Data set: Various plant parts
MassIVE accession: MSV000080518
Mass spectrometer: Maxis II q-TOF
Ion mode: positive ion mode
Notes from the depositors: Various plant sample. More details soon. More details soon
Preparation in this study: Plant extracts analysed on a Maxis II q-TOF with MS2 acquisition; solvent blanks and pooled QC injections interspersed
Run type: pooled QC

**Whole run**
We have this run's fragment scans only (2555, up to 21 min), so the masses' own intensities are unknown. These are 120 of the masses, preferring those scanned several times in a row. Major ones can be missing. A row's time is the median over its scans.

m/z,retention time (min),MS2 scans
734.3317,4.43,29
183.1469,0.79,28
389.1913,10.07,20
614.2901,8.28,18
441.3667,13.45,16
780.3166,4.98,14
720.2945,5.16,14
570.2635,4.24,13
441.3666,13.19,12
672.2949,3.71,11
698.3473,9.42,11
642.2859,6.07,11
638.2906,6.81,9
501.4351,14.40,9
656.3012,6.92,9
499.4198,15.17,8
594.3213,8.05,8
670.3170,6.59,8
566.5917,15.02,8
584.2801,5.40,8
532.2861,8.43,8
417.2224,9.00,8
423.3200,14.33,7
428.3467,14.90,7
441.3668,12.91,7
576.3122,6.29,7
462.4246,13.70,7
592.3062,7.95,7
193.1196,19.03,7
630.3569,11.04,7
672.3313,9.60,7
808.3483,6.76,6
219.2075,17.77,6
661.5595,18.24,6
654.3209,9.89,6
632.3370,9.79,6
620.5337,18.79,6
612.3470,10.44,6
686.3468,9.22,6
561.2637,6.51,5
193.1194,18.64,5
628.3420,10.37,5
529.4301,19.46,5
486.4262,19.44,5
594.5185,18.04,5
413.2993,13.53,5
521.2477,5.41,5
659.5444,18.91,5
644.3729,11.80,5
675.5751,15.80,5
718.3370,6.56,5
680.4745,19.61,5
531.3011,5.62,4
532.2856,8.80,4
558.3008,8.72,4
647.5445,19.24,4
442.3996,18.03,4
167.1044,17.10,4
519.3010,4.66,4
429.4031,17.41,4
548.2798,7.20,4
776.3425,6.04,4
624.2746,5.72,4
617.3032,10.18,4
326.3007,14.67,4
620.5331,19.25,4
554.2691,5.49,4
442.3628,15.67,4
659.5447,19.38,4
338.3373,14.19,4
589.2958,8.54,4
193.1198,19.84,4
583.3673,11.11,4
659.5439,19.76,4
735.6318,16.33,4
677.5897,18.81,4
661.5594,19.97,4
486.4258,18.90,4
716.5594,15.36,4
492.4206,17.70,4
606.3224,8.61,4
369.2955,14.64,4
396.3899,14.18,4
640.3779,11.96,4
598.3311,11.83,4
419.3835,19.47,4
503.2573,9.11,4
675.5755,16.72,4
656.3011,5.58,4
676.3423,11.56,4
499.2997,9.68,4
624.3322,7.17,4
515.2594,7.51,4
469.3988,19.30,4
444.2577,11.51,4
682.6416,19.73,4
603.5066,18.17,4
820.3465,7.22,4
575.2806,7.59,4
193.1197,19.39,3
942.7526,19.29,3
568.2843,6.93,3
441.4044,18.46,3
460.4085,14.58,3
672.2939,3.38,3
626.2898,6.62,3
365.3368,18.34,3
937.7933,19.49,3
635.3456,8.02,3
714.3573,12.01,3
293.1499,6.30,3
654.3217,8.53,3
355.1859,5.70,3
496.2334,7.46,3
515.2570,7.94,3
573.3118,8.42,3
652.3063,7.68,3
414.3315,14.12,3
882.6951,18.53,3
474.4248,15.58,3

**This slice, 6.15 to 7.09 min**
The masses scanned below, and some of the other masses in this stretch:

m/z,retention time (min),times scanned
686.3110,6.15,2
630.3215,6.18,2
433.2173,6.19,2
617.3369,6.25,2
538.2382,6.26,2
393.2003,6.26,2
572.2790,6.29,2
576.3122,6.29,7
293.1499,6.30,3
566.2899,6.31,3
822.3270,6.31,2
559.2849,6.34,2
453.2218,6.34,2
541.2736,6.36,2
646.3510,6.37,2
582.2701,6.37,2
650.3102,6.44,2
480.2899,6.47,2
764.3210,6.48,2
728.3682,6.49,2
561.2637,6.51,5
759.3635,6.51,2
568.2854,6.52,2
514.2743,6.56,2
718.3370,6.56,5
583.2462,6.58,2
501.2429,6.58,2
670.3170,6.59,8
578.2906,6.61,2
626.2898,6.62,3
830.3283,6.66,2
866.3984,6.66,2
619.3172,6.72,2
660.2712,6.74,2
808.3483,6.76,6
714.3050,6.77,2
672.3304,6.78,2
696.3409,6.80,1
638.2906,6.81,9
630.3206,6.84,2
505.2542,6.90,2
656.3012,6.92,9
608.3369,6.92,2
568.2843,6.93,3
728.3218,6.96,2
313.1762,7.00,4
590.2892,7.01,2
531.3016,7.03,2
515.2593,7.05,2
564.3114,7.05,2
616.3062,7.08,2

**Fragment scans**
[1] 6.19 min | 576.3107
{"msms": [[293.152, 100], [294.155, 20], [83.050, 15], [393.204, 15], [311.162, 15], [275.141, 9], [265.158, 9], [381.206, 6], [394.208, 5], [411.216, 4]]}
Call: [M+NH4]+ of C31H42O9; a weak lead is CC=C(C)C(=O)OCC1(C)C2C3C=C(COC(C)=O)CC4(O)C(=O)C(C)=CC4C3(O)C(C)CC21OC(=O)C(C)C or something close to it. Estimated probability 0.51.
Possible structures for C31H42O9 [M+NH4]+ (probability):
  0.18 CC=C(C)C(=O)OCC1(C)C2C3C=C(COC(C)=O)CC4(O)C(=O)C(C)=CC4C3(O)C(C)CC21OC(=O)C(C)C
  0.11 CC=C(C)C(=O)OC12CC(C)C3(O)C(C=C(COC(C)=O)CC4(O)C(=O)C(C)=CC43)C1C2(C)COC(=O)C(C)C
  0.71 something else
Peak assignments:
  m/z 83.050 C5H7O+
  m/z 265.158 C19H21O+
  m/z 275.141 C20H19O+
  m/z 293.152 C20H21O2+
  m/z 311.162 C20H23O3+
  m/z 381.206 C24H29O4+

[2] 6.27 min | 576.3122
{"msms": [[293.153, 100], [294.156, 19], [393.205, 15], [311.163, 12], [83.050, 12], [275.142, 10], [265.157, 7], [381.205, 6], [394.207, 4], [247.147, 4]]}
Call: [M+NH4]+ of C31H42O9; a weak lead is CC=C(C)C(=O)OCC1(C)C2C3C=C(COC(C)=O)CC4(O)C(=O)C(C)=CC4C3(O)C(C)CC21OC(=O)C(C)C or something close to it. Estimated probability 0.51.
Possible structures for C31H42O9 [M+NH4]+ (probability):
  0.18 CC=C(C)C(=O)OCC1(C)C2C3C=C(COC(C)=O)CC4(O)C(=O)C(C)=CC4C3(O)C(C)CC21OC(=O)C(C)C
  0.11 CC=C(C)C(=O)OC12CC(C)C3(O)C(C=C(COC(C)=O)CC4(O)C(=O)C(C)=CC43)C1C2(C)COC(=O)C(C)C
  0.71 something else
Peak assignments:
  m/z 83.050 C5H7O+
  m/z 247.147 C19H19+
  m/z 265.157 C19H21O+
  m/z 275.142 C20H19O+
  m/z 293.153 C20H21O2+
  m/z 311.163 C20H23O3+
  m/z 381.205 C24H29O4+

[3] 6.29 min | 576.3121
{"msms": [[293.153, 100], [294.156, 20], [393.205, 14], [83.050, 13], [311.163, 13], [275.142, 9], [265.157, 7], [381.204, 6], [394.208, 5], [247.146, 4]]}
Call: [M+NH4]+ of C31H42O9; a weak lead is CC=C(C)C(=O)OCC1(C)C2C3C=C(COC(C)=O)CC4(O)C(=O)C(C)=CC4C3(O)C(C)CC21OC(=O)C(C)C or something close to it. Estimated probability 0.51.
Possible structures for C31H42O9 [M+NH4]+ (probability):
  0.18 CC=C(C)C(=O)OCC1(C)C2C3C=C(COC(C)=O)CC4(O)C(=O)C(C)=CC4C3(O)C(C)CC21OC(=O)C(C)C
  0.11 CC=C(C)C(=O)OC12CC(C)C3(O)C(C=C(COC(C)=O)CC4(O)C(=O)C(C)=CC43)C1C2(C)COC(=O)C(C)C
  0.71 something else
Peak assignments:
  m/z 83.050 C5H7O+
  m/z 265.157 C19H21O+
  m/z 275.142 C20H19O+
  m/z 293.153 C20H21O2+
  m/z 311.163 C20H23O3+
  m/z 381.204 C24H29O4+

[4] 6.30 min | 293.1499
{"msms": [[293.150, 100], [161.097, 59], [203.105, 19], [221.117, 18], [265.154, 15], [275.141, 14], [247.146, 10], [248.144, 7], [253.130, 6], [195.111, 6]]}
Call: Best ion formula, uncertain: C20H21O2+. A better scan would help confirm this. Estimated probability 0.72.
Peak assignments:
  m/z 161.097 C11H13O+
  m/z 203.105 C13H15O2+ loss of C7H6
  m/z 247.146 C19H19+ loss of CH2O2
  m/z 275.141 C20H19O+ loss of H2O
  m/z 293.150 precursor

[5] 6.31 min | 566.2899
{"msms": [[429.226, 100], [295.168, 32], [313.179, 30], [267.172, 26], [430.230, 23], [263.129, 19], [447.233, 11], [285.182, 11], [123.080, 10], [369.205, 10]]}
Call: C29H44NO10+; most likely C29H40O10 as [M+NH4]+. No structure assigned. A better scan would help confirm this. Estimated probability 0.76.
Peak assignments:
  m/z 123.080 C8H11O+
  m/z 263.129 C15H19O4+
  m/z 267.172 C19H23O+
  m/z 285.182 C19H25O2+
  m/z 295.168 C20H23O2+
  m/z 313.179 C20H25O3+
  m/z 369.205 C23H29O4+
  m/z 429.226 C25H33O6+
  m/z 447.233 C25H35O7+

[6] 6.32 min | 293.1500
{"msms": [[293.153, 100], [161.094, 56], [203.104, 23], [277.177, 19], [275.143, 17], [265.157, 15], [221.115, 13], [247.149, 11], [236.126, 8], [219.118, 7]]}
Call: Best ion formula, uncertain: C20H21O2+. A better scan would help confirm this. Estimated probability 0.70.
Peak assignments:
  m/z 161.094 C11H13O+
  m/z 203.104 C13H15O2+ loss of C7H6
  m/z 219.118 C17H15+ loss of C3H6O2
  m/z 247.149 C19H19+ loss of CH2O2
  m/z 265.157 C19H21O+ loss of CO
  m/z 275.143 C20H19O+ loss of H2O
  m/z 293.153 precursor

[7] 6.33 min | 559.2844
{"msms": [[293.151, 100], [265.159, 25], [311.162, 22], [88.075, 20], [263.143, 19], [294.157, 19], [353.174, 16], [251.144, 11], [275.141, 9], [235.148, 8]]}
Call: Elutes with scan 1, and the two masses fit one molecule, C31H42O9, as [M+NH4]+ there and [M+H]+ here. That would make the ion C31H43O9+.
Possible structures for C31H42O9 [M+H]+ (probability):
  0.18 CC=C(C)C(=O)OCC1(C)C2C3C=C(COC(C)=O)CC4(O)C(=O)C(C)=CC4C3(O)C(C)CC21OC(=O)C(C)C
  0.09 CC=C(C)C(=O)OC12CC(C)C3(O)C(C=C(COC(C)=O)CC4(O)C(=O)C(C)=CC43)C1C2(C)COC(=O)C(C)C
  0.73 something else
Peak assignments:
  m/z 235.148 C18H19+
  m/z 251.144 C18H19O+
  m/z 263.143 C19H19O+
  m/z 265.159 C19H21O+
  m/z 275.141 C20H19O+
  m/z 293.151 C20H21O2+
  m/z 311.162 C20H23O3+
  m/z 353.174 C22H25O4+

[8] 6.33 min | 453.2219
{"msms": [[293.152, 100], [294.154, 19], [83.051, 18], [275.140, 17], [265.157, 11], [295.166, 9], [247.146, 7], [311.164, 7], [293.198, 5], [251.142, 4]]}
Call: Tentative formulas, best first: C22H33N2O8+, score 0.09. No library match.

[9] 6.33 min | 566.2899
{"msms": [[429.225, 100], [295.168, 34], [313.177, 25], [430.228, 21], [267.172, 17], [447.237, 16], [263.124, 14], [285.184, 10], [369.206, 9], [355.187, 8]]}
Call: C29H44NO10+; most likely C29H40O10 as [M+NH4]+. No structure assigned. A better scan would help confirm this. Estimated probability 0.75.
Peak assignments:
  m/z 267.172 C19H23O+
  m/z 285.184 C19H25O2+
  m/z 295.168 C20H23O2+
  m/z 313.177 C20H25O3+
  m/z 355.187 C22H27O4+
  m/z 369.206 C23H29O4+
  m/z 429.225 C25H33O6+
  m/z 447.237 C25H35O7+

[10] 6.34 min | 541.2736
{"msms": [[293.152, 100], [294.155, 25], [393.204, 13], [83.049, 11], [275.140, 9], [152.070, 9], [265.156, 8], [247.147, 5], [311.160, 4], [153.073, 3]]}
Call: Best ion formula, uncertain: C31H41O8+. Estimated probability 0.70.
Possible structures (probability):
  0.09 CC=C(C)C(=O)OCC1(C)C2C3C=C(COC(C)=O)CC4(O)C(=O)C(C)=CC4C3(O)C(C)CC21OC(=O)C(C)C as [M+H-H2O]+
  0.06 CC=C(C)C(=O)OC12CC(C)C3(O)C(C=C(COC(C)=O)CC4(O)C(=O)C(C)=CC43)C1C2(C)COC(=O)C(C)C as [M+H-H2O]+
  0.04 CC=C(C)C(=O)OCC1(C)C2C3C=C(COC(C)=O)C=C4C(=O)C(C)=CC4C3(O)C(C)CC21OC(=O)C(C)C as [M+H]+ (in silico)
  0.81 something else
Peak assignments:
  m/z 83.049 C5H7O+
  m/z 247.147 C19H19+
  m/z 265.156 C19H21O+
  m/z 275.140 C20H19O+
  m/z 293.152 C20H21O2+
  m/z 311.160 C20H23O3+
  m/z 393.204 C25H29O4+

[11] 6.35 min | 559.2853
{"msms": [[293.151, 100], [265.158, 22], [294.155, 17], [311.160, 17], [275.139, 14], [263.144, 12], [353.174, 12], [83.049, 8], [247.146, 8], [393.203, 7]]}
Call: Comes out with scan 1, and the two masses fit one molecule, C31H42O9, as [M+NH4]+ there and [M+H]+ here. So this ion is probably C31H43O9+.
Possible structures for C31H42O9 [M+H]+ (probability):
  0.18 CC=C(C)C(=O)OCC1(C)C2C3C=C(COC(C)=O)CC4(O)C(=O)C(C)=CC4C3(O)C(C)CC21OC(=O)C(C)C
  0.09 CC=C(C)C(=O)OC12CC(C)C3(O)C(C=C(COC(C)=O)CC4(O)C(=O)C(C)=CC43)C1C2(C)COC(=O)C(C)C
  0.73 something else
Peak assignments:
  m/z 83.049 C5H7O+
  m/z 247.146 C19H19+
  m/z 263.144 C19H19O+
  m/z 265.158 C19H21O+
  m/z 275.139 C20H19O+
  m/z 293.151 C20H21O2+
  m/z 311.160 C20H23O3+
  m/z 353.174 C22H25O4+
  m/z 393.203 C25H29O4+

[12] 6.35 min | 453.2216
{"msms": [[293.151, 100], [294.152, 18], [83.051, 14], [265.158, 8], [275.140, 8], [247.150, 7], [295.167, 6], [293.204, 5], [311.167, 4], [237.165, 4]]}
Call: Fragments with one fitting formula: 83.051 C5H7O+. Tentative formulas, best first: C26H33N2O3S+, score 0.08. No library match.

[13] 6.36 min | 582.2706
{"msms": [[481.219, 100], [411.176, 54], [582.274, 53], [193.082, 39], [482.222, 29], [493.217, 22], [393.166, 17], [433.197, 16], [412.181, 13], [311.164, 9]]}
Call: Tentative formulas, best first: C27H45NNaO9S+, score 0.08. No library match.

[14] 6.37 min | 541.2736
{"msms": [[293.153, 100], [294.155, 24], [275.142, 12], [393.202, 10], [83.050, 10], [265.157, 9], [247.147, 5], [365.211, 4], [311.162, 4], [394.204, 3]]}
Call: Best ion formula, uncertain: C31H41O8+. Estimated probability 0.70.
Possible structures (probability):
  0.09 CC=C(C)C(=O)OCC1(C)C2C3C=C(COC(C)=O)CC4(O)C(=O)C(C)=CC4C3(O)C(C)CC21OC(=O)C(C)C as [M+H-H2O]+
  0.06 CC=C(C)C(=O)OC12CC(C)C3(O)C(C=C(COC(C)=O)CC4(O)C(=O)C(C)=CC43)C1C2(C)COC(=O)C(C)C as [M+H-H2O]+
  0.04 CC=C(C)C(=O)OCC1(C)C2C3C=C(COC(C)=O)C=C4C(=O)C(C)=CC4C3(O)C(C)CC21OC(=O)C(C)C as [M+H]+ (in silico)
  0.81 something else
Peak assignments:
  m/z 83.050 C5H7O+
  m/z 247.147 C19H19+
  m/z 265.157 C19H21O+
  m/z 275.142 C20H19O+
  m/z 293.153 C20H21O2+
  m/z 365.211 C24H29O3+
  m/z 393.202 C25H29O4+

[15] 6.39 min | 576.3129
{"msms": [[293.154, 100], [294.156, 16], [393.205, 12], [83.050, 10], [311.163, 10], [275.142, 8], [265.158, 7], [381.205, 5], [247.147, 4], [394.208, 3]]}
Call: [M+NH4]+ of C31H42O9; a weak lead is CC=C(C)C(=O)OCC1(C)C2C3C=C(COC(C)=O)CC4(O)C(=O)C(C)=CC4C3(O)C(C)CC21OC(=O)C(C)C or something close to it. Estimated probability 0.51.
Possible structures for C31H42O9 [M+NH4]+ (probability):
  0.18 CC=C(C)C(=O)OCC1(C)C2C3C=C(COC(C)=O)CC4(O)C(=O)C(C)=CC4C3(O)C(C)CC21OC(=O)C(C)C
  0.11 CC=C(C)C(=O)OC12CC(C)C3(O)C(C=C(COC(C)=O)CC4(O)C(=O)C(C)=CC43)C1C2(C)COC(=O)C(C)C
  0.71 something else
Peak assignments:
  m/z 83.050 C5H7O+
  m/z 265.158 C19H21O+
  m/z 275.142 C20H19O+
  m/z 293.154 C20H21O2+
  m/z 311.163 C20H23O3+
  m/z 381.205 C24H29O4+

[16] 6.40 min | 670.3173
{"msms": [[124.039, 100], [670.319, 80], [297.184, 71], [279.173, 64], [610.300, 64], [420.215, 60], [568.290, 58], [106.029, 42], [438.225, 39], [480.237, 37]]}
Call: [M+H]+ of C36H47NO11; a weak lead is C=C1CC(OC(C)=O)C(OC(=O)c2cccnc2)C(C)(C)C=CC(C)C(=O)C2(OC(C)=O)CC(C)C(OC(=O)C(C)C)C2C1OC(C)=O or something close to it. Estimated probability 0.50.
Possible structures for C36H47NO11 [M+H]+ (probability):
  0.24 C=C1CC(OC(C)=O)C(OC(=O)c2cccnc2)C(C)(C)C=CC(C)C(=O)C2(OC(C)=O)CC(C)C(OC(=O)C(C)C)C2C1OC(C)=O
  0.09 Esulatin M, (rel)-, C=C1C(OC(=O)C(C)C)CC(OC(=O)c2cccnc2)C(C)(C)C=CC(C)C(=O)C2(OC(C)=O)CC(C)C(OC(C)=O)C2C1OC(C)=O
  0.67 something else
Peak assignments:
  m/z 106.029 C6H4NO+
  m/z 124.039 C6H6NO2+
  m/z 279.173 C20H23O+
  m/z 297.184 C20H25O2+
  m/z 420.215 C26H30NO4+
  m/z 438.225 C26H32NO5+
  m/z 480.237 C28H34NO6+
  m/z 568.290 C32H42NO8+
  m/z 610.300 C34H44NO9+ loss of C2H4O2
  m/z 670.319 precursor

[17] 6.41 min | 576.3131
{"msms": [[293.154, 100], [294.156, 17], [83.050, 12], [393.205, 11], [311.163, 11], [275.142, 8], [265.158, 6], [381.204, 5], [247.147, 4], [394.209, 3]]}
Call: [M+NH4]+ of C31H42O9; a weak lead is CC=C(C)C(=O)OCC1(C)C2C3C=C(COC(C)=O)CC4(O)C(=O)C(C)=CC4C3(O)C(C)CC21OC(=O)C(C)C or something close to it. Estimated probability 0.51.
Possible structures for C31H42O9 [M+NH4]+ (probability):
  0.18 CC=C(C)C(=O)OCC1(C)C2C3C=C(COC(C)=O)CC4(O)C(=O)C(C)=CC4C3(O)C(C)CC21OC(=O)C(C)C
  0.11 CC=C(C)C(=O)OC12CC(C)C3(O)C(C=C(COC(C)=O)CC4(O)C(=O)C(C)=CC43)C1C2(C)COC(=O)C(C)C
  0.71 something else
Peak assignments:
  m/z 83.050 C5H7O+
  m/z 265.158 C19H21O+
  m/z 275.142 C20H19O+
  m/z 293.154 C20H21O2+
  m/z 311.163 C20H23O3+
  m/z 381.204 C24H29O4+

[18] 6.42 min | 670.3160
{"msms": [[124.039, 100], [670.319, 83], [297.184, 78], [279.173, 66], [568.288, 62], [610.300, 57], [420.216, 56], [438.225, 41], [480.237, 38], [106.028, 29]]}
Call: C36H48NO11+; most likely C36H47NO11 as [M+H]+. No structure assigned. A better scan would help confirm this. Estimated probability 0.72.
Possible structures for C36H47NO11 [M+H]+ (probability):
  0.21 C=C1CC(OC(C)=O)C(OC(=O)c2cccnc2)C(C)(C)C=CC(C)C(=O)C2(OC(C)=O)CC(C)C(OC(=O)C(C)C)C2C1OC(C)=O
  0.08 Esulatin M, (rel)-, C=C1C(OC(=O)C(C)C)CC(OC(=O)c2cccnc2)C(C)(C)C=CC(C)C(=O)C2(OC(C)=O)CC(C)C(OC(C)=O)C2C1OC(C)=O
  0.71 something else
Peak assignments:
  m/z 106.028 C6H4NO+
  m/z 124.039 C6H6NO2+
  m/z 279.173 C20H23O+
  m/z 297.184 C20H25O2+
  m/z 420.216 C26H30NO4+
  m/z 438.225 C26H32NO5+
  m/z 568.288 C32H42NO8+
  m/z 610.300 C34H44NO9+ loss of C2H4O2
  m/z 670.319 precursor

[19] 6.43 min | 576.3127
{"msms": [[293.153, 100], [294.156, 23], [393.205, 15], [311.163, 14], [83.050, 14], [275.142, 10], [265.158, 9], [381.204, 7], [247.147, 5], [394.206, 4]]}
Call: [M+NH4]+ of C31H42O9; a weak lead is CC=C(C)C(=O)OCC1(C)C2C3C=C(COC(C)=O)CC4(O)C(=O)C(C)=CC4C3(O)C(C)CC21OC(=O)C(C)C or something close to it. Estimated probability 0.51.
Possible structures for C31H42O9 [M+NH4]+ (probability):
  0.18 CC=C(C)C(=O)OCC1(C)C2C3C=C(COC(C)=O)CC4(O)C(=O)C(C)=CC4C3(O)C(C)CC21OC(=O)C(C)C
  0.11 CC=C(C)C(=O)OC12CC(C)C3(O)C(C=C(COC(C)=O)CC4(O)C(=O)C(C)=CC43)C1C2(C)COC(=O)C(C)C
  0.71 something else
Peak assignments:
  m/z 83.050 C5H7O+
  m/z 247.147 C19H19+
  m/z 265.158 C19H21O+
  m/z 275.142 C20H19O+
  m/z 293.153 C20H21O2+
  m/z 311.163 C20H23O3+
  m/z 381.204 C24H29O4+

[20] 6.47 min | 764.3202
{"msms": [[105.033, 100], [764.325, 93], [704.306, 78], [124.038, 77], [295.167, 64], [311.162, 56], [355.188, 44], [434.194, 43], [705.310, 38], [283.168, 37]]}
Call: Best ion formula, uncertain: C41H50NO13+. Estimated probability 0.75.
Peak assignments:
  m/z 105.033 C7H5O+
  m/z 124.038 C6H6NO2+
  m/z 283.168 C19H23O2+
  m/z 295.167 C20H23O2+
  m/z 311.162 C20H23O3+
  m/z 355.188 C22H27O4+
  m/z 434.194 C26H28NO5+
  m/z 704.306 C39H46NO11+ loss of C2H4O2
  m/z 764.325 precursor

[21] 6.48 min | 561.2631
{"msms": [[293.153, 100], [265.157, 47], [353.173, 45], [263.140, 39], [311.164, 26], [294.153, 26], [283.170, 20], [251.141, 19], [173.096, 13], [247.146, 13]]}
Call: C30H41O10+; most likely C30H40O10 as [M+H]+. No structure assigned. Estimated probability 0.90.
Peak assignments:
  m/z 173.096 C12H13O+
  m/z 247.146 C19H19+
  m/z 251.141 C18H19O+
  m/z 263.140 C19H19O+
  m/z 265.157 C19H21O+
  m/z 283.170 C19H23O2+
  m/z 293.153 C20H21O2+
  m/z 311.164 C20H23O3+
  m/z 353.173 C22H25O4+

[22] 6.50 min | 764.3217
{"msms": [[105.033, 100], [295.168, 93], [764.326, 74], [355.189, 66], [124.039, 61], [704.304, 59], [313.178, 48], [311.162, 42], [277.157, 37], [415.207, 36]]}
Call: Best ion formula, uncertain: C41H50NO13+. Estimated probability 0.75.
Peak assignments:
  m/z 105.033 C7H5O+
  m/z 124.039 C6H6NO2+
  m/z 277.157 C20H21O+
  m/z 295.168 C20H23O2+
  m/z 311.162 C20H23O3+
  m/z 313.178 C20H25O3+
  m/z 355.189 C22H27O4+
  m/z 704.304 C39H46NO11+ loss of C2H4O2
  m/z 764.326 precursor

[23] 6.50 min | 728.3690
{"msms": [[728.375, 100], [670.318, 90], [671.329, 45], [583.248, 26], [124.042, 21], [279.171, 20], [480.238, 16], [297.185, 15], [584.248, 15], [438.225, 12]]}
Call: Tentative formulas, best first: C36H58NO12S+, score 0.13. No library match.

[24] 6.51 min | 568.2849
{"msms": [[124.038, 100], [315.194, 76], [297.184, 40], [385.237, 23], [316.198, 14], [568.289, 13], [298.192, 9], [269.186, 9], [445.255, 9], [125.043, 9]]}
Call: C32H42NO8+; most likely C32H41NO8 as [M+H]+. No structure assigned. Estimated probability 0.74.
Possible structures for C32H41NO8 [M+H]+ (probability):
  0.10 CC(=O)OC1(C)C(OC(=O)C(C)C)C(OC(=O)c2cccnc2)C2(C)C(C)=CCCC2C1(C)CCC1=CC(=O)OC1 (in silico)
  0.05 CCCC(=O)OC1C(C)CC2(OC(C)=O)C(=O)C(C)=CC3C(CCC4(CO4)C(OC(=O)c4cccnc4)C12)C3(C)C (in silico)
  0.85 something else
Peak assignments:
  m/z 124.038 C6H6NO2+
  m/z 297.184 C20H25O2+
  m/z 315.194 C20H27O3+
  m/z 385.237 C24H33O4+
  m/z 445.255 C26H37O6+
  m/z 568.289 precursor

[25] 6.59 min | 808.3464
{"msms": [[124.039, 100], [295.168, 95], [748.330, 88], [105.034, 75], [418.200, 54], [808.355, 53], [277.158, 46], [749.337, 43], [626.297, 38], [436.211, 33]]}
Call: [M+H]+ of C43H53NO14; a weak lead is Jatrophane 3, C=C1C(OC(=O)C(C)C)C(O)C(OC(=O)c2cccnc2)C(C)(C)C=CC(C)C(OC(C)=O)C2(O)CC(C)(OC(C)=O)C(OC(=O)c3ccccc3)C2C1OC(C)=O or something close to it. Estimated probability 0.51. Class: Prenol lipids.
Possible structures for C43H53NO14 [M+H]+ (probability):
  0.10 Jatrophane 3, C=C1C(OC(=O)C(C)C)C(O)C(OC(=O)c2cccnc2)C(C)(C)C=CC(C)C(OC(C)=O)C2(O)CC(C)(OC(C)=O)C(OC(=O)c3ccccc3)C2C1OC(C)=O
  0.90 something else
Peak assignments:
  m/z 105.034 C7H5O+
  m/z 124.039 C6H6NO2+
  m/z 277.158 C20H21O+
  m/z 295.168 C20H23O2+
  m/z 418.200 C26H28NO4+
  m/z 436.211 C26H30NO5+
  m/z 626.297 C34H44NO10+
  m/z 748.330 C41H50NO12+ loss of C2H4O2
  m/z 808.355 precursor

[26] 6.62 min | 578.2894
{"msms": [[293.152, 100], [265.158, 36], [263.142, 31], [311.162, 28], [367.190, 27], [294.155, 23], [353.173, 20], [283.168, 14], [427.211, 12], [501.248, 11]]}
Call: C30H44NO10+; most likely C30H40O10 as [M+NH4]+. No structure assigned. This ion alone may not settle the call. Estimated probability 0.78.
Peak assignments:
  m/z 263.142 C19H19O+
  m/z 265.158 C19H21O+
  m/z 283.168 C19H23O2+
  m/z 293.152 C20H21O2+
  m/z 311.162 C20H23O3+
  m/z 353.173 C22H25O4+
  m/z 367.190 C23H27O4+
  m/z 427.211 C25H31O6+
  m/z 501.248 C28H37O8+ loss of C2H7NO2

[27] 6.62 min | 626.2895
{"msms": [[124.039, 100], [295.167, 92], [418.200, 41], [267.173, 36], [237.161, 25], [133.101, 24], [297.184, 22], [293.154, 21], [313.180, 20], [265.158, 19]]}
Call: Best ion formula, uncertain: C34H44NO10+. Estimated probability 0.75.
Peak assignments:
  m/z 124.039 C6H6NO2+
  m/z 133.101 C10H13+
  m/z 237.161 C18H21+
  m/z 265.158 C19H21O+
  m/z 267.173 C19H23O+
  m/z 293.154 C20H21O2+
  m/z 295.167 C20H23O2+
  m/z 297.184 C20H25O2+
  m/z 313.180 C20H25O3+
  m/z 418.200 C26H28NO4+

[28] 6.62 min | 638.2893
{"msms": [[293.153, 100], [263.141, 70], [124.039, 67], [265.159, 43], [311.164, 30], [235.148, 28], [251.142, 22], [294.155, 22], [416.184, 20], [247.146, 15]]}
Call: C35H44NO10+; most likely C35H43NO10 as [M+H]+. No structure assigned. Estimated probability 0.78.
Possible structures for C35H43NO10 [M+H]+ (probability):
  0.10 C=C(C)C1C=CC(OC(=O)c2cccnc2)C23COC(C)(C(=O)C4(OC(C)=O)CC(C)C(OC(=O)CC)C4C2OC(=O)CCC)C13
  0.05 C=C(C)C1C=CC(OC(=O)c2ccccn2)C23COC(C)(C(=O)C4(OC(C)=O)CC(C)C(OC(=O)CC)C4C2OC(=O)CCC)C13
  0.05 C=C(C)C1C=CC(OC(=O)c2cccnc2)C23COC(C)(C(=O)C4(OC(C)=O)CC(C)C(OC(=O)CCC)C4C2OC(=O)CC)C13
  0.04 C=C(C)C1C=CC(OC(=O)c2ccccn2)C23COC(C)(C(=O)C4(OC(C)=O)CC(C)C(OC(=O)CCC)C4C2OC(=O)CC)C13
  0.76 something else
Peak assignments:
  m/z 124.039 C6H6NO2+
  m/z 235.148 C18H19+
  m/z 247.146 C19H19+
  m/z 251.142 C18H19O+
  m/z 263.141 C19H19O+
  m/z 265.159 C19H21O+
  m/z 293.153 C20H21O2+
  m/z 311.164 C20H23O3+
  m/z 416.184 C26H26NO4+

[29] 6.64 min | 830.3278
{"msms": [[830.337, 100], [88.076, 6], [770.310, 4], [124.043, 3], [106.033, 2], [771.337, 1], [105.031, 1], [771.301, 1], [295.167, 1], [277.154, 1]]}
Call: Tentatively Jatrophane 3, C=C1C(OC(=O)C(C)C)C(O)C(OC(=O)c2cccnc2)C(C)(C)C=CC(C)C(OC(C)=O)C2(O)CC(C)(OC(C)=O)C(OC(=O)c3ccccc3)C2C1OC(C)=O (C43H53NO14, [M+Na]+). Estimated probability 0.60.
Possible structures for C43H53NO14 [M+Na]+ (probability):
  0.60 Jatrophane 3, C=C1C(OC(=O)C(C)C)C(O)C(OC(=O)c2cccnc2)C(C)(C)C=CC(C)C(OC(C)=O)C2(O)CC(C)(OC(C)=O)C(OC(=O)c3ccccc3)C2C1OC(C)=O
  0.40 something else
Peak assignments:
  m/z 88.076 C4H10NO+
  m/z 105.031 C5H6NaO+
  m/z 277.154 C18H22NaO+
  m/z 770.310 C41H49NNaO12+ loss of C2H4O2
  m/z 771.337 C42H52NaO12+ loss of CHNO2
  m/z 830.337 precursor

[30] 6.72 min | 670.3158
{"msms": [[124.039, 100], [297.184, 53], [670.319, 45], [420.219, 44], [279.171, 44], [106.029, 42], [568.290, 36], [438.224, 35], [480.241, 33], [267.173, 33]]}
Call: C36H48NO11+; most likely C36H47NO11 as [M+H]+. No structure assigned. Estimated probability 0.74.
Possible structures for C36H47NO11 [M+H]+ (probability):
  0.23 C=C1CC(OC(C)=O)C(OC(=O)c2cccnc2)C(C)(C)C=CC(C)C(=O)C2(OC(C)=O)CC(C)C(OC(=O)C(C)C)C2C1OC(C)=O
  0.09 Esulatin M, (rel)-, C=C1C(OC(=O)C(C)C)CC(OC(=O)c2cccnc2)C(C)(C)C=CC(C)C(=O)C2(OC(C)=O)CC(C)C(OC(C)=O)C2C1OC(C)=O
  0.68 something else
Peak assignments:
  m/z 106.029 C6H4NO+
  m/z 124.039 C6H6NO2+
  m/z 267.173 C19H23O+
  m/z 279.171 C20H23O+
  m/z 297.184 C20H25O2+
  m/z 568.290 C32H42NO8+
  m/z 670.319 precursor

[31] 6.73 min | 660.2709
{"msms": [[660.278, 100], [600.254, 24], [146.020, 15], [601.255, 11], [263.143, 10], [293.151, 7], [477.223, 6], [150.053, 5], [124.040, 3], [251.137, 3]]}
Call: Appears at about the same time as scan 28, and the two masses fit one molecule, C35H43NO10, as [M+H]+ there and [M+Na]+ here. The ion is then C35H43NNaO10+.
Possible structures for C35H43NO10 [M+Na]+ (probability):
  0.10 C=C(C)C1C=CC(OC(=O)c2ccccn2)C23COC(C)(C(=O)C4(OC(C)=O)CC(C)C(OC(=O)CCC)C4C2OC(=O)CC)C13
  0.09 C=C(C)C1C=CC(OC(=O)c2ccccn2)C23COC(C)(C(=O)C4(OC(C)=O)CC(C)C(OC(=O)CC)C4C2OC(=O)CCC)C13
  0.81 something else
Peak assignments:
  m/z 124.040 C6H6NO2+
  m/z 146.020 C6H5NNaO2+
  m/z 251.137 C16H20NaO+
  m/z 600.254 C33H39NNaO8+ loss of C2H4O2
  m/z 660.278 precursor

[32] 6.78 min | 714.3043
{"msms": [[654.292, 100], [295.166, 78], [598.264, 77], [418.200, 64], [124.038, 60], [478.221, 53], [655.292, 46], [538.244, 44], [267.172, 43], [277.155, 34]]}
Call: Best ion formula, uncertain: C37H48NO13+. A better scan would help confirm this. Estimated probability 0.73.
Peak assignments:
  m/z 124.038 C6H6NO2+
  m/z 267.172 C19H23O+
  m/z 277.155 C20H21O+
  m/z 295.166 C20H23O2+
  m/z 418.200 C26H28NO4+
  m/z 478.221 C28H32NO6+
  m/z 598.264 C32H40NO10+
  m/z 654.292 C35H44NO11+ loss of C2H4O2

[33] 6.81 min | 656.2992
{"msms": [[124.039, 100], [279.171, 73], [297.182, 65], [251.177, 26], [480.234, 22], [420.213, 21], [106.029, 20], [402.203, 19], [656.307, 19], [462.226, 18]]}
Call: C35H46NO11+; most likely C35H45NO11 as [M+H]+. No structure assigned. Estimated probability 0.84.
Peak assignments:
  m/z 106.029 C6H4NO+
  m/z 124.039 C6H6NO2+
  m/z 251.177 C19H23+
  m/z 279.171 C20H23O+
  m/z 297.182 C20H25O2+
  m/z 462.226 C28H32NO5+
  m/z 480.234 C28H34NO6+
  m/z 656.307 precursor

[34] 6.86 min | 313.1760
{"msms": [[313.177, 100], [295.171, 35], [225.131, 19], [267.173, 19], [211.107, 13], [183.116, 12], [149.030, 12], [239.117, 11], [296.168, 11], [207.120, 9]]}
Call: Best ion formula, uncertain: C20H25O3+. A better scan would help confirm this.

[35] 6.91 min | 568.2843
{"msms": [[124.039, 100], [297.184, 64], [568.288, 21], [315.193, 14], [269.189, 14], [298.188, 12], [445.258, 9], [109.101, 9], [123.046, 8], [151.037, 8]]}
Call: C32H42NO8+; most likely C32H41NO8 as [M+H]+. No structure assigned. Estimated probability 0.71.
Peak assignments:
  m/z 109.101 C8H13+
  m/z 123.046 C7H7O2+
  m/z 124.039 C6H6NO2+
  m/z 151.037 C8H7O3+
  m/z 269.189 C19H25O+
  m/z 297.184 C20H25O2+
  m/z 315.193 C20H27O3+
  m/z 445.258 C26H37O6+
  m/z 568.288 precursor

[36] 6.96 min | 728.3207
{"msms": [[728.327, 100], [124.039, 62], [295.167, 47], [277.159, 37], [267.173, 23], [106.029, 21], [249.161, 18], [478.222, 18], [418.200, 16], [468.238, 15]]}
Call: Best ion formula, uncertain: C38H50NO13+. Estimated probability 0.67.
Peak assignments:
  m/z 106.029 C6H4NO+
  m/z 124.039 C6H6NO2+
  m/z 249.161 C19H21+
  m/z 267.173 C19H23O+
  m/z 277.159 C20H21O+
  m/z 295.167 C20H23O2+
  m/z 418.200 C26H28NO4+
  m/z 728.327 precursor

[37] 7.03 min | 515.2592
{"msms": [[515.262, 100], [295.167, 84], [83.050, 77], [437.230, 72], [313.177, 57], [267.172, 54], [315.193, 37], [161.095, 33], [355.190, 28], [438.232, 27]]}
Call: Best ion formula, uncertain: C29H39O8+. Estimated probability 0.80. Class: Prenol lipids.
Peak assignments:
  m/z 83.050 C5H7O+
  m/z 161.095 C11H13O+
  m/z 267.172 C19H23O+
  m/z 295.167 C20H23O2+
  m/z 313.177 C20H25O3+
  m/z 315.193 C20H27O3+
  m/z 355.190 C22H27O4+
  m/z 437.230 C27H33O5+ loss of C2H6O3
  m/z 515.262 precursor

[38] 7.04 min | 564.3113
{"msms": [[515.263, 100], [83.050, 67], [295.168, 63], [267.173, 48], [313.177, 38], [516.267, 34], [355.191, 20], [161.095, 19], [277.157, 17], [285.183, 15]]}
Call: C30H46NO9+; most likely C30H42O9 as [M+NH4]+. No structure assigned. Estimated probability 0.80.
Possible structures for C30H42O9 [M+NH4]+ (probability):
  0.15 CC=C(C)C(=O)OC1C(C)=CC23OC2(CC(C)C3OC(C)=O)C(=O)C(C)C(OC(C)=O)C2C(C1OC)C2(C)C
  0.04 CC=C(C)C(=O)OC1C(C)C(=O)C23CC(C)C(OC(C)=O)C2(C=C(C)C(OC(C)=O)C(OC)C2C1C2(C)C)O3 (in silico)
  0.81 something else
Peak assignments:
  m/z 83.050 C5H7O+
  m/z 161.095 C11H13O+
  m/z 267.173 C19H23O+
  m/z 277.157 C20H21O+
  m/z 285.183 C19H25O2+
  m/z 295.168 C20H23O2+
  m/z 313.177 C20H25O3+
  m/z 355.191 C22H27O4+
  m/z 515.263 C29H39O8+

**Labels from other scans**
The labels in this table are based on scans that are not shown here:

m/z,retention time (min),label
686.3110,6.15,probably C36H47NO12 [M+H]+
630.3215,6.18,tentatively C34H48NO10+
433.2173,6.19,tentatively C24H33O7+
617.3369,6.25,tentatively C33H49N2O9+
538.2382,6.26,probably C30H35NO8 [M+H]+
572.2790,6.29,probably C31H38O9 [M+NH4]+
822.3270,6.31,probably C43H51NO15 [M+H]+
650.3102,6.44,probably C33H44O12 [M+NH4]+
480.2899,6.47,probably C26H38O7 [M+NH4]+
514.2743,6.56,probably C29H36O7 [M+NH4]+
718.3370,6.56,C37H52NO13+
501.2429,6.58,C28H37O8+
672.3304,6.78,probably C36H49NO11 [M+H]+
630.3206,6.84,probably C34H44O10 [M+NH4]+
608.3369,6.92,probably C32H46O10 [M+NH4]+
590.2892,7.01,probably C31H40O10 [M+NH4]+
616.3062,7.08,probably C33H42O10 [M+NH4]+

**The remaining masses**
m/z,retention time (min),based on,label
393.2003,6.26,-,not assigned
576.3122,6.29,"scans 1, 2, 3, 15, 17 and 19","tentatively CC=C(C)C(=O)OCC1(C)C2C3C=C(COC(C)=O)CC4(O)C(=O)C(C)=CC4C3(O)C(C)CC21OC(=O)C(C)C or an isomer, C31H42O9 [M+NH4]+"
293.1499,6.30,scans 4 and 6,tentatively C20H21O2+
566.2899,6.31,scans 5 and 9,probably C29H40O10 [M+NH4]+
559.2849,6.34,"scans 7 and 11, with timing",probably [M+H]+ of the molecule that gives 576.3122 (C31H42O9)
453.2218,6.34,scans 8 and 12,not assigned
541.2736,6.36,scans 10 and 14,tentatively C31H41O8+
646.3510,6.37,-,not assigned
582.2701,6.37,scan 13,not assigned
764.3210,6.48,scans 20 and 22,tentatively C41H50NO13+
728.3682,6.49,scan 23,not assigned
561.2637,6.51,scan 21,probably C30H40O10 [M+H]+
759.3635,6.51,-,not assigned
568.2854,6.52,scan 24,probably C32H41NO8 [M+H]+
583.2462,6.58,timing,probably [M+Na]+ of the molecule that gives 561.2637 (C30H40O10)
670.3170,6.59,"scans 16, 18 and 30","tentatively C=C1CC(OC(C)=O)C(OC(=O)c2cccnc2)C(C)(C)C=CC(C)C(=O)C2(OC(C)=O)CC(C)C(OC(=O)C(C)C)C2C1OC(C)=O or an isomer, C36H47NO11 [M+H]+"
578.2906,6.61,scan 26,probably C30H40O10 [M+NH4]+
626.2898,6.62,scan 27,tentatively C34H44NO10+
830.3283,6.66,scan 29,"tentatively Jatrophane 3, C43H53NO14 [M+Na]+"
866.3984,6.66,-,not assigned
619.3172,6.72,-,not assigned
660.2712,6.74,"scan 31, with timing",probably [M+Na]+ of the molecule that gives 638.2906 (C35H43NO10)
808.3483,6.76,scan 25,"tentatively Jatrophane 3 or an isomer, C43H53NO14 [M+H]+"
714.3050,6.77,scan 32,tentatively C37H48NO13+
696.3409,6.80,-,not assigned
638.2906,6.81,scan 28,probably C35H43NO10 [M+H]+
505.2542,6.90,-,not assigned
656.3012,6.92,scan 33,probably C35H45NO11 [M+H]+
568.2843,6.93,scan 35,probably C32H41NO8 [M+H]+
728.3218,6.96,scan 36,tentatively C38H50NO13+
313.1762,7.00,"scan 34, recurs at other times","tentatively C20H25O3+ (perhaps background, or a peak's tail)"
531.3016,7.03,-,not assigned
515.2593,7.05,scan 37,tentatively C29H39O8+
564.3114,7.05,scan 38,probably C30H42O9 [M+NH4]+

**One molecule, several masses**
- At 6.29 min, 2 masses probably come from one molecule, tentatively CC=C(C)C(=O)OCC1(C)C2C3C=C(COC(C)=O)CC4(O)C(=O)C(C)=CC4C3(O)C(C)CC21OC(=O)C(C)C or an isomer (C31H42O9): 576.3122 [M+NH4]+ and 559.2849 [M+H]+.
- At 6.51 min, 2 masses probably come from one molecule, C30H40O10: 561.2637 [M+H]+ and 583.2462 [M+Na]+.
- At 6.81 min, 2 masses probably come from one molecule, C35H43NO10: 638.2906 [M+H]+ and 660.2712 [M+Na]+.